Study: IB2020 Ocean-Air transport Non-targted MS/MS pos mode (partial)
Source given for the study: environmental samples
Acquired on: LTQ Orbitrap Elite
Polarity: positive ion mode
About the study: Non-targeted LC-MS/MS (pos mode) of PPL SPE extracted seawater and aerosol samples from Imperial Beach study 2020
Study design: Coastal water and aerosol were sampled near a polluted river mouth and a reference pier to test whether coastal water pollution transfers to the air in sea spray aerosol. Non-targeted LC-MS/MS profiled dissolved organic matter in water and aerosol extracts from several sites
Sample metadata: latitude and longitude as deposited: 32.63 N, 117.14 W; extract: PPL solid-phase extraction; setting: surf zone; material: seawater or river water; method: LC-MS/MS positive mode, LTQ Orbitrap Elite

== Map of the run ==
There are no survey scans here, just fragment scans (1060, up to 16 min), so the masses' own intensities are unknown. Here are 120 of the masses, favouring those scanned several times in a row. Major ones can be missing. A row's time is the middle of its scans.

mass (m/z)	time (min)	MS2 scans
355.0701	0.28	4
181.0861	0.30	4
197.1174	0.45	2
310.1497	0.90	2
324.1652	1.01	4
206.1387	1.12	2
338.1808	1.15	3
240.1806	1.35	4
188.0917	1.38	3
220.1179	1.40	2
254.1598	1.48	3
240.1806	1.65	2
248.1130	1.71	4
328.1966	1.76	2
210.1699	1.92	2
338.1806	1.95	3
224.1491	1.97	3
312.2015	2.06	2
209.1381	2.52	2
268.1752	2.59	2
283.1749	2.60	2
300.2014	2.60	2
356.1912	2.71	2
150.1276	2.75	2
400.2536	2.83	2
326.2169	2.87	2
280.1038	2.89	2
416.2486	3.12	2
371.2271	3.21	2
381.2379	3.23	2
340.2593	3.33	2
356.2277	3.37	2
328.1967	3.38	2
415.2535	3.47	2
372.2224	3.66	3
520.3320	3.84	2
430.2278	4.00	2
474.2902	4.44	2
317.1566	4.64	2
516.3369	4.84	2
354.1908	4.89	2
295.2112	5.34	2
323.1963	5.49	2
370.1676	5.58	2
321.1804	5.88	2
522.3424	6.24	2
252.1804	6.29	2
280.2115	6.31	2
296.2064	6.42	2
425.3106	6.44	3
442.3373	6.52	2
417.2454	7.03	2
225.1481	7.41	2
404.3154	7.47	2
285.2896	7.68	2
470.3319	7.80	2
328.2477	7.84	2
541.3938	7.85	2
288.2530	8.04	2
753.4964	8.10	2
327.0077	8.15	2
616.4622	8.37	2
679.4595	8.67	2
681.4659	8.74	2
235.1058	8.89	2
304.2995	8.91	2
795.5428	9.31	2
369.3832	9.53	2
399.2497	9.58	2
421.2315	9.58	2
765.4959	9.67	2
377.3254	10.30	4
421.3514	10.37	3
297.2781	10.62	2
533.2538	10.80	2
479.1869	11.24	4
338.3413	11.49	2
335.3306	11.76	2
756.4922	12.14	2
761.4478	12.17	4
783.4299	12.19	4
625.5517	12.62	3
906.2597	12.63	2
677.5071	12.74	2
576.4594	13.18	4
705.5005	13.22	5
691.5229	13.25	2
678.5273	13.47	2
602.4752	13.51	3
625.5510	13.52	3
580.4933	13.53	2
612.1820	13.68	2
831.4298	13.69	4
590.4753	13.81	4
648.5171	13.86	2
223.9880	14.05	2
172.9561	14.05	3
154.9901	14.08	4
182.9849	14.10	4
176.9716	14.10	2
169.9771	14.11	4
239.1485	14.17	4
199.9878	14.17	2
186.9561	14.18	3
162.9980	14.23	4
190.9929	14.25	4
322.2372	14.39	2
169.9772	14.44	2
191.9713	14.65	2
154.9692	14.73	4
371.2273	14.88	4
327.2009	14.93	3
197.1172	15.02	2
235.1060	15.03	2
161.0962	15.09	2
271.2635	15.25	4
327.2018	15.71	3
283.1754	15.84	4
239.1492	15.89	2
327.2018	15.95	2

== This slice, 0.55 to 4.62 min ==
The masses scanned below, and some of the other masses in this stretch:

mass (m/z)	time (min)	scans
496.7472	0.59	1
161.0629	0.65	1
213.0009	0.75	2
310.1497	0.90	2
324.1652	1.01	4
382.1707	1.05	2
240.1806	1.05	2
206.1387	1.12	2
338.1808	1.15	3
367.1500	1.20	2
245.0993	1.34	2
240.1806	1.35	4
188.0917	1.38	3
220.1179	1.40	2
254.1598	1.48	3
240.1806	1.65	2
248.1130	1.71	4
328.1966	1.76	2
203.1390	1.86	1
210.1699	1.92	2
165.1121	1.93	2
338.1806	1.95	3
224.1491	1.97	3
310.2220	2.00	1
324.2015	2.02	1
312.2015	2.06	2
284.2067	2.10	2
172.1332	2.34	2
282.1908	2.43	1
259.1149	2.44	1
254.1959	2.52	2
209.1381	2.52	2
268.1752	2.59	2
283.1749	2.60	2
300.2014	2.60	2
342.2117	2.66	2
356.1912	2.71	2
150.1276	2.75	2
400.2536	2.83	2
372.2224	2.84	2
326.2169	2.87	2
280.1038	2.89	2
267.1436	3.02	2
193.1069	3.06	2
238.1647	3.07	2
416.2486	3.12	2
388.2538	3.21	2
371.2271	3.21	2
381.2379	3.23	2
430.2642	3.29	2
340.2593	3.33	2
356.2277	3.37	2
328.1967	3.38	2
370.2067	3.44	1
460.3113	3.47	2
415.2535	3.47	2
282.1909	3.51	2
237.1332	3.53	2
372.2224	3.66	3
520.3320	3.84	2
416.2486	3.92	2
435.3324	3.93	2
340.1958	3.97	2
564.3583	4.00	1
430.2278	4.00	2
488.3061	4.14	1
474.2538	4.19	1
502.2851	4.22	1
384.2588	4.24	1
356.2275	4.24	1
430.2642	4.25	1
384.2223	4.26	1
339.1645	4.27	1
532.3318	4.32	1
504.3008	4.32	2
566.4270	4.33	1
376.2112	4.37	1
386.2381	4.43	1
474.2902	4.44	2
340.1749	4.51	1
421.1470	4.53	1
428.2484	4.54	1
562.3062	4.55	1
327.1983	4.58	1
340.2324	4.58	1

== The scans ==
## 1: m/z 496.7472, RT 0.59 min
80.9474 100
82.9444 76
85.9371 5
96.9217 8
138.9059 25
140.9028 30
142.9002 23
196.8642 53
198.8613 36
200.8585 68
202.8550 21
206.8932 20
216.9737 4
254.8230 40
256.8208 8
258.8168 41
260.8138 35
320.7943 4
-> Reads as inorganic or metal-containing ion.

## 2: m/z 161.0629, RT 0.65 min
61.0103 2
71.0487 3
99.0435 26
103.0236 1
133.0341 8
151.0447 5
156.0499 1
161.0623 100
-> Best ion formula, uncertain: C7H13O2S+. This scan alone may not settle the call.
Assigned peaks: m/z 61.0103 C2H5S+ (C5H8O2 lost); m/z 71.0487 C4H7O+ (C3H6OS lost); m/z 99.0435 C5H7O2+ (C2H6S lost); m/z 161.0623 C7H13O2S+ precursor
Ranked candidates for C7H13O2S [M]+: 7% [(E)-4-methoxy-4-oxobut-2-enyl]-dimethylsulfanium, COC(=O)C=CC[S+](C)C; 4% C=C(C[S+](C)C)C(=O)OC (in silico); 3% CC(=O)C(=O)CC[S+](C)C (in silico); 86% something else

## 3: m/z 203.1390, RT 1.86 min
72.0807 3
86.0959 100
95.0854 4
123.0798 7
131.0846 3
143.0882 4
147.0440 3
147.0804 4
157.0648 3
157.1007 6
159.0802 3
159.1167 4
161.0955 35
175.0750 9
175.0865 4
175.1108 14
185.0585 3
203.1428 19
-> C9H19N2O3+; most likely C9H18N2O3 as [M+H]+. No structure assigned. Likely class: Carboxylic acids and derivatives.
Assigned peaks: m/z 86.0959 C5H12N+ (C4H7NO3 lost); m/z 95.0854 C7H11+ (C2H8N2O3 lost); m/z 123.0798 C8H11O+
Ranked candidates for C9H18N2O3 [M+H]+: 14% Leu-ala, CC(C)CC(N)C(=O)NC(C)C(=O)O; 7% 2-[[(2S)-2-aminohexanoyl]amino]propanoic acid, CCCCC(N)C(=O)NC(C)C(=O)O; 79% something else

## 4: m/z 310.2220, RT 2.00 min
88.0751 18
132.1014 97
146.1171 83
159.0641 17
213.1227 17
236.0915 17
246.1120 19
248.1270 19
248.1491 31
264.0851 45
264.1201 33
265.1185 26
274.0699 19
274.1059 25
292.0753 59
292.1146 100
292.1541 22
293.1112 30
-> Small ions: 146.1171 C7H16NO2+, 132.1014 C6H14NO2+, 88.0751 C4H10NO+.

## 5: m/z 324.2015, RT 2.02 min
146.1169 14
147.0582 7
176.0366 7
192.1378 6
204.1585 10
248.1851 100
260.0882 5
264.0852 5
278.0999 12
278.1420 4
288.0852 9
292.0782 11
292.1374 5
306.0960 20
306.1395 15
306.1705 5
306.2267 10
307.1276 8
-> Small ions: 146.1169 C7H16NO2+. Candidate ion formulas, none certain: C14H30NO7+ 0.11.

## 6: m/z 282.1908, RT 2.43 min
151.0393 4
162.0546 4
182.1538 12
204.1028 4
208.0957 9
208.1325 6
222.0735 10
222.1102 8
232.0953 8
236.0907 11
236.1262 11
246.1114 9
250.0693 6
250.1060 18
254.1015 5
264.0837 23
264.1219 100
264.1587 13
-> Best ion formula, uncertain: C12H28NO6+. This ion alone may not settle the call.

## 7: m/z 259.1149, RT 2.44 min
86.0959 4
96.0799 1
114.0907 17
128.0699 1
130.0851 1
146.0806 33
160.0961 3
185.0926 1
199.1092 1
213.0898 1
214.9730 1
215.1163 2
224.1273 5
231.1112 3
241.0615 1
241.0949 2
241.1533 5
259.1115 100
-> Small ions: 114.0907 C6H12NO+, 86.0959 C5H12N+.

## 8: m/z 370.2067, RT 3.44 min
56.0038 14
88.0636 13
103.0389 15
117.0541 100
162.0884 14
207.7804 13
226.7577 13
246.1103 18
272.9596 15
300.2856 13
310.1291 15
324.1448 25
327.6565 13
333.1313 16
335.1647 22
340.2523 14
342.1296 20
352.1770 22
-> Small ions: 117.0541 C5H9O3+, 103.0389 C4H7O3+.

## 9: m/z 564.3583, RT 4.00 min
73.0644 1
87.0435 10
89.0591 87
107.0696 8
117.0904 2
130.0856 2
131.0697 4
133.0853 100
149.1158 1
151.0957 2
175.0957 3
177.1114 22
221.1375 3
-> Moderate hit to dodecaethylene glycol, C(COCCOCCOCCOCCOCCOCCOCCO)OCCOCCOCCOCCO; C24H50O13 as [M+NH4]+. The formula is firmer than the structure.
Assigned peaks: m/z 73.0644 C4H9O+; m/z 87.0435 C4H7O2+; m/z 89.0591 C4H9O2+; m/z 117.0904 C6H13O2+; m/z 131.0697 C6H11O3+; m/z 133.0853 C6H13O3+; m/z 175.0957 C8H15O4+; m/z 177.1114 C8H17O4+; m/z 221.1375 C10H21O5+

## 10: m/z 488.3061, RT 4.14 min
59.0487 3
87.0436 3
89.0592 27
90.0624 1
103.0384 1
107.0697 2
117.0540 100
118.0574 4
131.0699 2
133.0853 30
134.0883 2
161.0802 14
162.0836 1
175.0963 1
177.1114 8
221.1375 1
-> C21H46NO11+; most likely C21H42O11 as [M+NH4]+. No structure assigned.
Assigned peaks: m/z 89.0592 C4H9O2+; m/z 117.0540 C5H9O3+; m/z 133.0853 C6H13O3+; m/z 161.0802 C7H13O4+; m/z 177.1114 C8H17O4+
Ranked candidates for C21H42O11 [M+NH4]+: 40% CCOCCOCCOCCOCCOCCOCCOCCOCCOCC(=O)OC; 25% CCOC(=O)CCOCCOCCOCCOCCOCCOCCOCCOCCO; 35% something else

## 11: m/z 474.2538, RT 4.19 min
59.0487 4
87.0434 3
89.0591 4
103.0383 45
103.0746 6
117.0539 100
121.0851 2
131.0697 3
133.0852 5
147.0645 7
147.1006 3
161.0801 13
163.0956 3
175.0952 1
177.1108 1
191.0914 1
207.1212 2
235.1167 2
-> Likely COC(=O)COCCOCCOCCOCCOCCOCCOCCOCC(=O)O (C19H36O12, [M+NH4]+).
Assigned peaks: m/z 59.0487 C3H7O+; m/z 103.0383 C4H7O3+; m/z 103.0746 C5H11O2+; m/z 117.0539 C5H9O3+ from *CCOCC(=O)OC; m/z 133.0852 C6H13O3+; m/z 147.0645 C6H11O4+; m/z 161.0801 C7H13O4+ from *CCOCCOCC(=O)OC
Ranked candidates for C19H36O12 [M+NH4]+: 72% COC(=O)COCCOCCOCCOCCOCCOCCOCCOCC(=O)O; 28% something else

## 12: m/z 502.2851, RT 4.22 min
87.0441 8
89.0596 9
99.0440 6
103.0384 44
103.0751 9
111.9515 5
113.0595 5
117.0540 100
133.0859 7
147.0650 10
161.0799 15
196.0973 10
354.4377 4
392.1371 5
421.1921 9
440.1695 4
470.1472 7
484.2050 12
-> C21H44NO12+; most likely C21H40O12 as [M+NH4]+. No structure assigned. Likely class: Carboxylic acids and derivatives.
Assigned peaks: m/z 87.0441 C4H7O2+; m/z 89.0596 C4H9O2+; m/z 99.0440 C5H7O2+; m/z 103.0384 C4H7O3+; m/z 103.0751 C5H11O2+; m/z 113.0595 C6H9O2+; m/z 117.0540 C5H9O3+; m/z 133.0859 C6H13O3+; m/z 147.0650 C6H11O4+; m/z 161.0799 C7H13O4+
Ranked candidates for C21H40O12 [M+NH4]+: 12% COC(=O)CCOCCOCCOCCOCCOCCOCCOCCOCC(=O)OC; 11% CCOC(=O)COCCOCCOCCOCCOCCOCCOCCOCC(=O)OC (in silico); 6% COC(=O)CCOCCOCCOCCOCCOCCOCCOCCOCCC(=O)O; 4% CCOC(=O)CCOCCOCCOCCOCCOCCOCCOCCOCC(=O)O; 67% something else

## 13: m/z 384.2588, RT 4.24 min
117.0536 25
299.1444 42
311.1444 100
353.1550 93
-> Composition C17H38NO8+; not identified further. This scan alone may not settle the call.

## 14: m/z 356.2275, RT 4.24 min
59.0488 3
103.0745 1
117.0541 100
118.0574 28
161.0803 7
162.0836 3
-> Candidate ion formulas, none certain: C15H34NO8+ 0.59. The first would be C15H30O8 as [M+NH4]+. Assuming C15H34NO8+: peaks explained: 161.0803 C7H13O4+, 117.0541 C5H9O3+.

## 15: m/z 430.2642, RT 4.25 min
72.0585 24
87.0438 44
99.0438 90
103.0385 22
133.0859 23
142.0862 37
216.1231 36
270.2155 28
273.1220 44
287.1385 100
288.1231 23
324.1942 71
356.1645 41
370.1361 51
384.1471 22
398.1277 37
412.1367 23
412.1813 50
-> Composition C18H40NO10+; not identified further. This scan alone may not settle the call.

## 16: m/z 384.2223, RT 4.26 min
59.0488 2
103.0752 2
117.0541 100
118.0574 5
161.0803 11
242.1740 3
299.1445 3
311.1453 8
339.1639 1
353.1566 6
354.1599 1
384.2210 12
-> Tentatively CCOC(=O)CCOCCOCCOCCOCCOCC(=O)OC (C16H30O9, [M+NH4]+). Likely class: Carboxylic acids and derivatives.
Assigned peaks: m/z 117.0541 C5H9O3+; m/z 161.0803 C7H13O4+; m/z 384.2210 C16H34NO9+ precursor
Ranked candidates for C16H30O9 [M+NH4]+: 65% CCOC(=O)CCOCCOCCOCCOCCOCC(=O)OC; 35% something else

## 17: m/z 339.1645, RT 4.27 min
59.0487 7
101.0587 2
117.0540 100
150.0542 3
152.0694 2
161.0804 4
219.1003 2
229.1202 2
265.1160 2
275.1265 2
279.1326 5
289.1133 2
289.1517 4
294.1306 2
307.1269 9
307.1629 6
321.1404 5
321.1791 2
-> Best ion formula, uncertain: C14H27O9+.
Assigned peaks: m/z 59.0487 C3H7O+; m/z 117.0540 C5H9O3+
Ranked candidates for C14H26O9 [M+H]+: 34% COC(=O)COCCOCCOCCOCCOCC(=O)OC; 27% O=C(O)CCOCCOCCOCCOCCOCCC(=O)O; 39% something else

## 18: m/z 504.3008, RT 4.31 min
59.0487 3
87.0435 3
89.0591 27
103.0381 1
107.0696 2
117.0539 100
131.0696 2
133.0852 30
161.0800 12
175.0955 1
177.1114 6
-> Likely COC(=O)COCCOCCOCCOCCOCCOCCOCCOCCOCCO (C21H42O12, [M+NH4]+). Likely class: Carboxylic acids and derivatives.
Assigned peaks: m/z 89.0591 C4H9O2+ from *CCOCCO; m/z 117.0539 C5H9O3+; m/z 133.0852 C6H13O3+ from *CCOCCOCCO; m/z 161.0800 C7H13O4+; m/z 177.1114 C8H17O4+ from *CCOCCOCCOCCO
Ranked candidates for C21H42O12 [M+NH4]+: 79% COC(=O)COCCOCCOCCOCCOCCOCCOCCOCCOCCO; 21% something else

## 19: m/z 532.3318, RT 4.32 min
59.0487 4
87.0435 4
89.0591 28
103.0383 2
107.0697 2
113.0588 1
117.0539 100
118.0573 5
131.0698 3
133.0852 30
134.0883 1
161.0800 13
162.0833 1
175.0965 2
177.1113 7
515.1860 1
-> C23H50NO12+; most likely C23H46O12 as [M+NH4]+. No structure assigned. Likely class: Carboxylic acids and derivatives.
Assigned peaks: m/z 89.0591 C4H9O2+; m/z 117.0539 C5H9O3+; m/z 133.0852 C6H13O3+; m/z 161.0800 C7H13O4+; m/z 177.1113 C8H17O4+

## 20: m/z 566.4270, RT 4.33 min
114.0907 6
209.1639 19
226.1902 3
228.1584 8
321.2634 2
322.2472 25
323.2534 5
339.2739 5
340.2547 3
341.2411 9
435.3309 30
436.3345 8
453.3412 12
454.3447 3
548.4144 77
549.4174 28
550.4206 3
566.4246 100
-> C30H56N5O5+; most likely C30H55N5O5 as [M+H]+. No structure assigned.
Assigned peaks: m/z 114.0907 C6H12NO+; m/z 209.1639 C12H21N2O+; m/z 226.1902 C12H24N3O+; m/z 228.1584 C12H22NO3+; m/z 322.2472 C18H32N3O2+; m/z 339.2739 C18H35N4O2+; m/z 340.2547 C13H34N5O5+; m/z 341.2411 C18H33N2O4+; m/z 435.3309 C24H43N4O3+ (C6H13NO2 lost); m/z 453.3412 C24H45N4O4+ (C6H11NO lost); m/z 548.4144 C30H54N5O4+ (H2O lost); m/z 566.4246 C30H56N5O5+ precursor
Ranked candidates for C30H55N5O5 [M+H]+: 45% O=C1CCCCCNC(=O)CCCCCNC(=O)CCCCCNC(=O)CCCCCNC(=O)CCCCCN1; 55% something else

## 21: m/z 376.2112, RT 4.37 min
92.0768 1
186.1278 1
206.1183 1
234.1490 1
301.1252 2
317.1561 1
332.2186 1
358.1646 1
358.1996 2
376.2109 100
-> Best ion formula, uncertain: C21H30NO5+.

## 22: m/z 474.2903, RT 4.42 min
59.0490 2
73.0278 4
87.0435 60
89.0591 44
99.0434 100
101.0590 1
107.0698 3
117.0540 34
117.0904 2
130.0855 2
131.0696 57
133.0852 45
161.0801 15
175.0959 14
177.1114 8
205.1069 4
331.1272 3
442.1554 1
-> C20H44NO11+; most likely C20H40O11 as [M+NH4]+. No structure assigned.
Assigned peaks: m/z 73.0278 C3H5O2+; m/z 87.0435 C4H7O2+; m/z 89.0591 C4H9O2+; m/z 99.0434 C5H7O2+; m/z 117.0540 C5H9O3+; m/z 131.0696 C6H11O3+; m/z 133.0852 C6H13O3+; m/z 161.0801 C7H13O4+; m/z 175.0959 C8H15O4+; m/z 177.1114 C8H17O4+
Ranked candidates for C20H40O11 [M+NH4]+: 45% COC(=O)CCOCCOCCOCCOCCOCCOCCOCCOCCO; 55% something else

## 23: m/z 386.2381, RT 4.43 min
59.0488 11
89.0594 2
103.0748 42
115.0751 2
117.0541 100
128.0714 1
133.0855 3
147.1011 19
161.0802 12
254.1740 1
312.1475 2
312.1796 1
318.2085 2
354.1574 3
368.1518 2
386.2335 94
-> Candidate ion formulas, none certain: C16H36NO9+ 0.80. Assuming C16H36NO9+: fragment formulas: 161.0802 C7H13O4+, 147.1011 C7H15O3+, 117.0541 C5H9O3+, 103.0748 C5H11O2+, 59.0488 C3H7O+.

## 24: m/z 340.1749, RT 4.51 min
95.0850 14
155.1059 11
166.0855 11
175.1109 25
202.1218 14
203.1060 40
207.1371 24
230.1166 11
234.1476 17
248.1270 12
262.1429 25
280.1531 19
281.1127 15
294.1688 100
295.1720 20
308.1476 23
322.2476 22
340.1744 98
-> C17H26NO6+; most likely C17H25NO6 as [M+H]+. No structure assigned. Likely class: Carboxylic acids and derivatives.
Assigned peaks: m/z 95.0850 C7H11+; m/z 155.1059 C9H15O2+ (C8H11NO4 lost); m/z 166.0855 C9H12NO2+ (C8H14O4 lost); m/z 175.1109 C12H15O+ (C5H11NO5 lost); m/z 202.1218 C13H16NO+ (C4H10O5 lost); m/z 203.1060 C13H15O2+ (C4H11NO4 lost); m/z 207.1371 C13H19O2+ (C4H7NO4 lost); m/z 230.1166 C14H16NO2+; m/z 234.1476 C14H20NO2+ (C3H6O4 lost); m/z 248.1270 C14H18NO3+ (C3H8O3 lost); m/z 262.1429 C15H20NO3+ (C2H6O3 lost); m/z 280.1531 C15H22NO4+ (C2H4O2 lost); m/z 294.1688 C16H24NO4+ (CH2O2 lost); m/z 308.1476 C16H22NO5+ (CH4O lost); m/z 340.1744 C17H26NO6+ precursor

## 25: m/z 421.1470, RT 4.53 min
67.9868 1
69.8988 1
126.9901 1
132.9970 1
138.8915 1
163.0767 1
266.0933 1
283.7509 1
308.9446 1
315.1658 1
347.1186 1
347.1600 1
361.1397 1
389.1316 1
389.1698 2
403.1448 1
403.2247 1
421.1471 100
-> Best ion formula, uncertain: C16H30KO10+. This ion alone may not settle the call.

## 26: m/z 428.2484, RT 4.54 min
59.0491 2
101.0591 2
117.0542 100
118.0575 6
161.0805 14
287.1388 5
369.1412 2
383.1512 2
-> Tentatively CCOC(=O)CCOCCOCCOCCOCCOCCOCC(=O)OC (C18H34O10, [M+NH4]+).
Assigned peaks: m/z 117.0542 C5H9O3+; m/z 161.0805 C7H13O4+
Ranked candidates for C18H34O10 [M+NH4]+: 51% CCOC(=O)CCOCCOCCOCCOCCOCCOCC(=O)OC; 49% something else

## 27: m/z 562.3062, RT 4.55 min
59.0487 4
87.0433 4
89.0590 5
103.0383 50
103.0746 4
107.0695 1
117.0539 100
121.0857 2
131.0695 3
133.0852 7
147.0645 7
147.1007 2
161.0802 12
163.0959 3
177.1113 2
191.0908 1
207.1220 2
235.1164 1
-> Tentatively COC(=O)COCCOCCOCCOCCOCCOCCOCCOCCOCCOCC(=O)O (C23H44O14, [M+NH4]+).
Assigned peaks: m/z 89.0590 C4H9O2+; m/z 103.0383 C4H7O3+; m/z 103.0746 C5H11O2+; m/z 117.0539 C5H9O3+; m/z 133.0852 C6H13O3+; m/z 147.0645 C6H11O4+; m/z 161.0802 C7H13O4+
Ranked candidates for C23H44O14 [M+NH4]+: 63% COC(=O)COCCOCCOCCOCCOCCOCCOCCOCCOCCOCC(=O)O; 37% something else

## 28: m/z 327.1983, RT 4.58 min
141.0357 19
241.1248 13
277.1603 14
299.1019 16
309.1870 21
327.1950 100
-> Composition C18H31O3S+; not identified further.
Assigned peaks: m/z 141.0357 C7H9OS+ (C11H22O2 lost); m/z 241.1248 C13H21O2S+ (C5H10O lost); m/z 277.1603 C17H25OS+; m/z 309.1870 C18H29O2S+ (H2O lost); m/z 327.1950 C18H31O3S+ precursor
Ranked candidates for C18H30O3S [M+H]+: 15% COC(=O)CC1CCCC12OC1CC(C)CCC1C(C)(C)S2; 85% something else

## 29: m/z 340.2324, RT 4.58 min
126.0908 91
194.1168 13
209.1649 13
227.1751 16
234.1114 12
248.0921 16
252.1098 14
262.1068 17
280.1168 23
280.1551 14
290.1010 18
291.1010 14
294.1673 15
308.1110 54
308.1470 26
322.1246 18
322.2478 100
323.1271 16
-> Small ions: 126.0908 C7H12NO+.

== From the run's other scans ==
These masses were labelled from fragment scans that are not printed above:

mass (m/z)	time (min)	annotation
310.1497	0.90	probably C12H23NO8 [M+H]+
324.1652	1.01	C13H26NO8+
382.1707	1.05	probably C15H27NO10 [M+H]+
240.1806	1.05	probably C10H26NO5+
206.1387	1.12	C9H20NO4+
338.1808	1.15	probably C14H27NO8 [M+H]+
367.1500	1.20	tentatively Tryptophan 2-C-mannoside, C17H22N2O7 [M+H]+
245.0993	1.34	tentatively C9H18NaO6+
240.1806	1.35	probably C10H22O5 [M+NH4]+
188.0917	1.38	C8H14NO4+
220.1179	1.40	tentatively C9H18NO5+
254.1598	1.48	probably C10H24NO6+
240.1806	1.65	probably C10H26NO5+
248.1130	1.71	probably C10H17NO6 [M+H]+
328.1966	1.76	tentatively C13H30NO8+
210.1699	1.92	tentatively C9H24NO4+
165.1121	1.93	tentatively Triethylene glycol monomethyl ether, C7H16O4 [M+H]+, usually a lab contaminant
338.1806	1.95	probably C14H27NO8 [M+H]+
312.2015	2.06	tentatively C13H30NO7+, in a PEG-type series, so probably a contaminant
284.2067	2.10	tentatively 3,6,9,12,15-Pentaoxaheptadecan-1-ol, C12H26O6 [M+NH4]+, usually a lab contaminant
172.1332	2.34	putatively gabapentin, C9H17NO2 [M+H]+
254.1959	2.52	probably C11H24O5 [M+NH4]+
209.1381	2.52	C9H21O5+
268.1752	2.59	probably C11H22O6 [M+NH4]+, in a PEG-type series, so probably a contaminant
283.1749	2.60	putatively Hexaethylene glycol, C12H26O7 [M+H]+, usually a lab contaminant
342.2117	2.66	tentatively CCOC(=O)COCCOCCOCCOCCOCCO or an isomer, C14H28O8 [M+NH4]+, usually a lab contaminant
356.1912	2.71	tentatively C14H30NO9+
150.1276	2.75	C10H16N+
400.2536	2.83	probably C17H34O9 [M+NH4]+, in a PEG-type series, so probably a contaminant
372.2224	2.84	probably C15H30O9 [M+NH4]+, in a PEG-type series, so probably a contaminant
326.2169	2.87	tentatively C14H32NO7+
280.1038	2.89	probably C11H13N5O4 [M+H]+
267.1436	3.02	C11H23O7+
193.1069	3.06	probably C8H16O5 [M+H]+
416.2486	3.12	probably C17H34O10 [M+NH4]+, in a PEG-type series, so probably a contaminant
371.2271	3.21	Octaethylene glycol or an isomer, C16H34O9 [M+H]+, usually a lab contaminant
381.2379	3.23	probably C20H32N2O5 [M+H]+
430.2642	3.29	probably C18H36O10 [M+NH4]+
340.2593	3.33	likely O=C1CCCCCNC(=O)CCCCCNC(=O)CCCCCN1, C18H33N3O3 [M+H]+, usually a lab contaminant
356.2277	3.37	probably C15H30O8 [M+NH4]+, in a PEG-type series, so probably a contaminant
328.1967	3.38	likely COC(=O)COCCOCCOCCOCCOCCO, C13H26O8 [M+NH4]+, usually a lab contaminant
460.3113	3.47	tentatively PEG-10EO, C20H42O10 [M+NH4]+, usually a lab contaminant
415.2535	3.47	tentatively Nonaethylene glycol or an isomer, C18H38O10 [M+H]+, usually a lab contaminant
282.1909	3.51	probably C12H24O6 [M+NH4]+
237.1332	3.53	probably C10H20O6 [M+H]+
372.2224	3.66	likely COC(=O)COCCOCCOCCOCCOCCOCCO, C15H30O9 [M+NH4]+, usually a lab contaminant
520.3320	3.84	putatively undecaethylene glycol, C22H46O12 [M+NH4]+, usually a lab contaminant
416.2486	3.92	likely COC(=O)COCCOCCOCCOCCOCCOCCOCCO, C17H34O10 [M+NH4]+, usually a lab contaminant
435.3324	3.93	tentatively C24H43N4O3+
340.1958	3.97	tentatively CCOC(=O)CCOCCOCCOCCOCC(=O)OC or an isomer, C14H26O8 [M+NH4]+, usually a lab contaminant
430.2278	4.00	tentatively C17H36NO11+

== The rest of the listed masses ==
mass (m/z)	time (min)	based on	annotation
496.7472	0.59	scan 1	probably an inorganic or metal-containing ion
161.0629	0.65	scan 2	tentatively C7H13O2S+
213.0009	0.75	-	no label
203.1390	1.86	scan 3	probably C9H18N2O3 [M+H]+
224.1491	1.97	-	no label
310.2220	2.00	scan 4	no label
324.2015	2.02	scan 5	no label
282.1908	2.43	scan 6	tentatively C12H28NO6+
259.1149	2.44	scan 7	no label
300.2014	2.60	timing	probably [M+NH4]+ of the molecule that gives 283.1749 (putatively Hexaethylene glycol), usually a lab contaminant
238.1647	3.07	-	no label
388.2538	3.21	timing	probably [M+NH4]+ of the molecule that gives 371.2271 (Octaethylene glycol or an isomer), usually a lab contaminant
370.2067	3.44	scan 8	no label
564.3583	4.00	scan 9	tentatively dodecaethylene glycol or an isomer, C24H50O13 [M+NH4]+, usually a lab contaminant
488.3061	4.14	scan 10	probably C21H42O11 [M+NH4]+
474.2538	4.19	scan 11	likely COC(=O)COCCOCCOCCOCCOCCOCCOCCOCC(=O)O, C19H36O12 [M+NH4]+, usually a lab contaminant
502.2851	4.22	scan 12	probably C21H40O12 [M+NH4]+
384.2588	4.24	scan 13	probably C17H38NO8+
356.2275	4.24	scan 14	no label
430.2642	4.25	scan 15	probably C18H40NO10+
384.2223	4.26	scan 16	tentatively CCOC(=O)CCOCCOCCOCCOCCOCC(=O)OC, C16H30O9 [M+NH4]+, usually a lab contaminant
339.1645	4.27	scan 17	tentatively C14H27O9+
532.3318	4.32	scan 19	probably C23H46O12 [M+NH4]+
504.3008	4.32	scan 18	likely COC(=O)COCCOCCOCCOCCOCCOCCOCCOCCOCCO, C21H42O12 [M+NH4]+, usually a lab contaminant
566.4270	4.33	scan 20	probably C30H55N5O5 [M+H]+
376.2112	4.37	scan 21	tentatively C21H30NO5+
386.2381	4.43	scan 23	no label
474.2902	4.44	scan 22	probably C20H40O11 [M+NH4]+
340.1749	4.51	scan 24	probably C17H25NO6 [M+H]+
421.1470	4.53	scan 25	tentatively C16H30KO10+
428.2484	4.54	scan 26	tentatively CCOC(=O)CCOCCOCCOCCOCCOCCOCC(=O)OC, C18H34O10 [M+NH4]+, usually a lab contaminant
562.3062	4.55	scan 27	tentatively COC(=O)COCCOCCOCCOCCOCCOCCOCCOCCOCCOCC(=O)O, C23H44O14 [M+NH4]+, usually a lab contaminant
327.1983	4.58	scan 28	C18H31O3S+
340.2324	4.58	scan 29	no label

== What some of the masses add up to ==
- At 2.60 min, 2 masses probably come from one molecule, putatively Hexaethylene glycol (C12H26O7), usually a lab contaminant: 283.1749 [M+H]+ and 300.2014 [M+NH4]+.
- At 3.21 min, 2 masses probably come from one molecule, Octaethylene glycol or an isomer (C16H34O9), usually a lab contaminant: 371.2271 [M+H]+ and 388.2538 [M+NH4]+.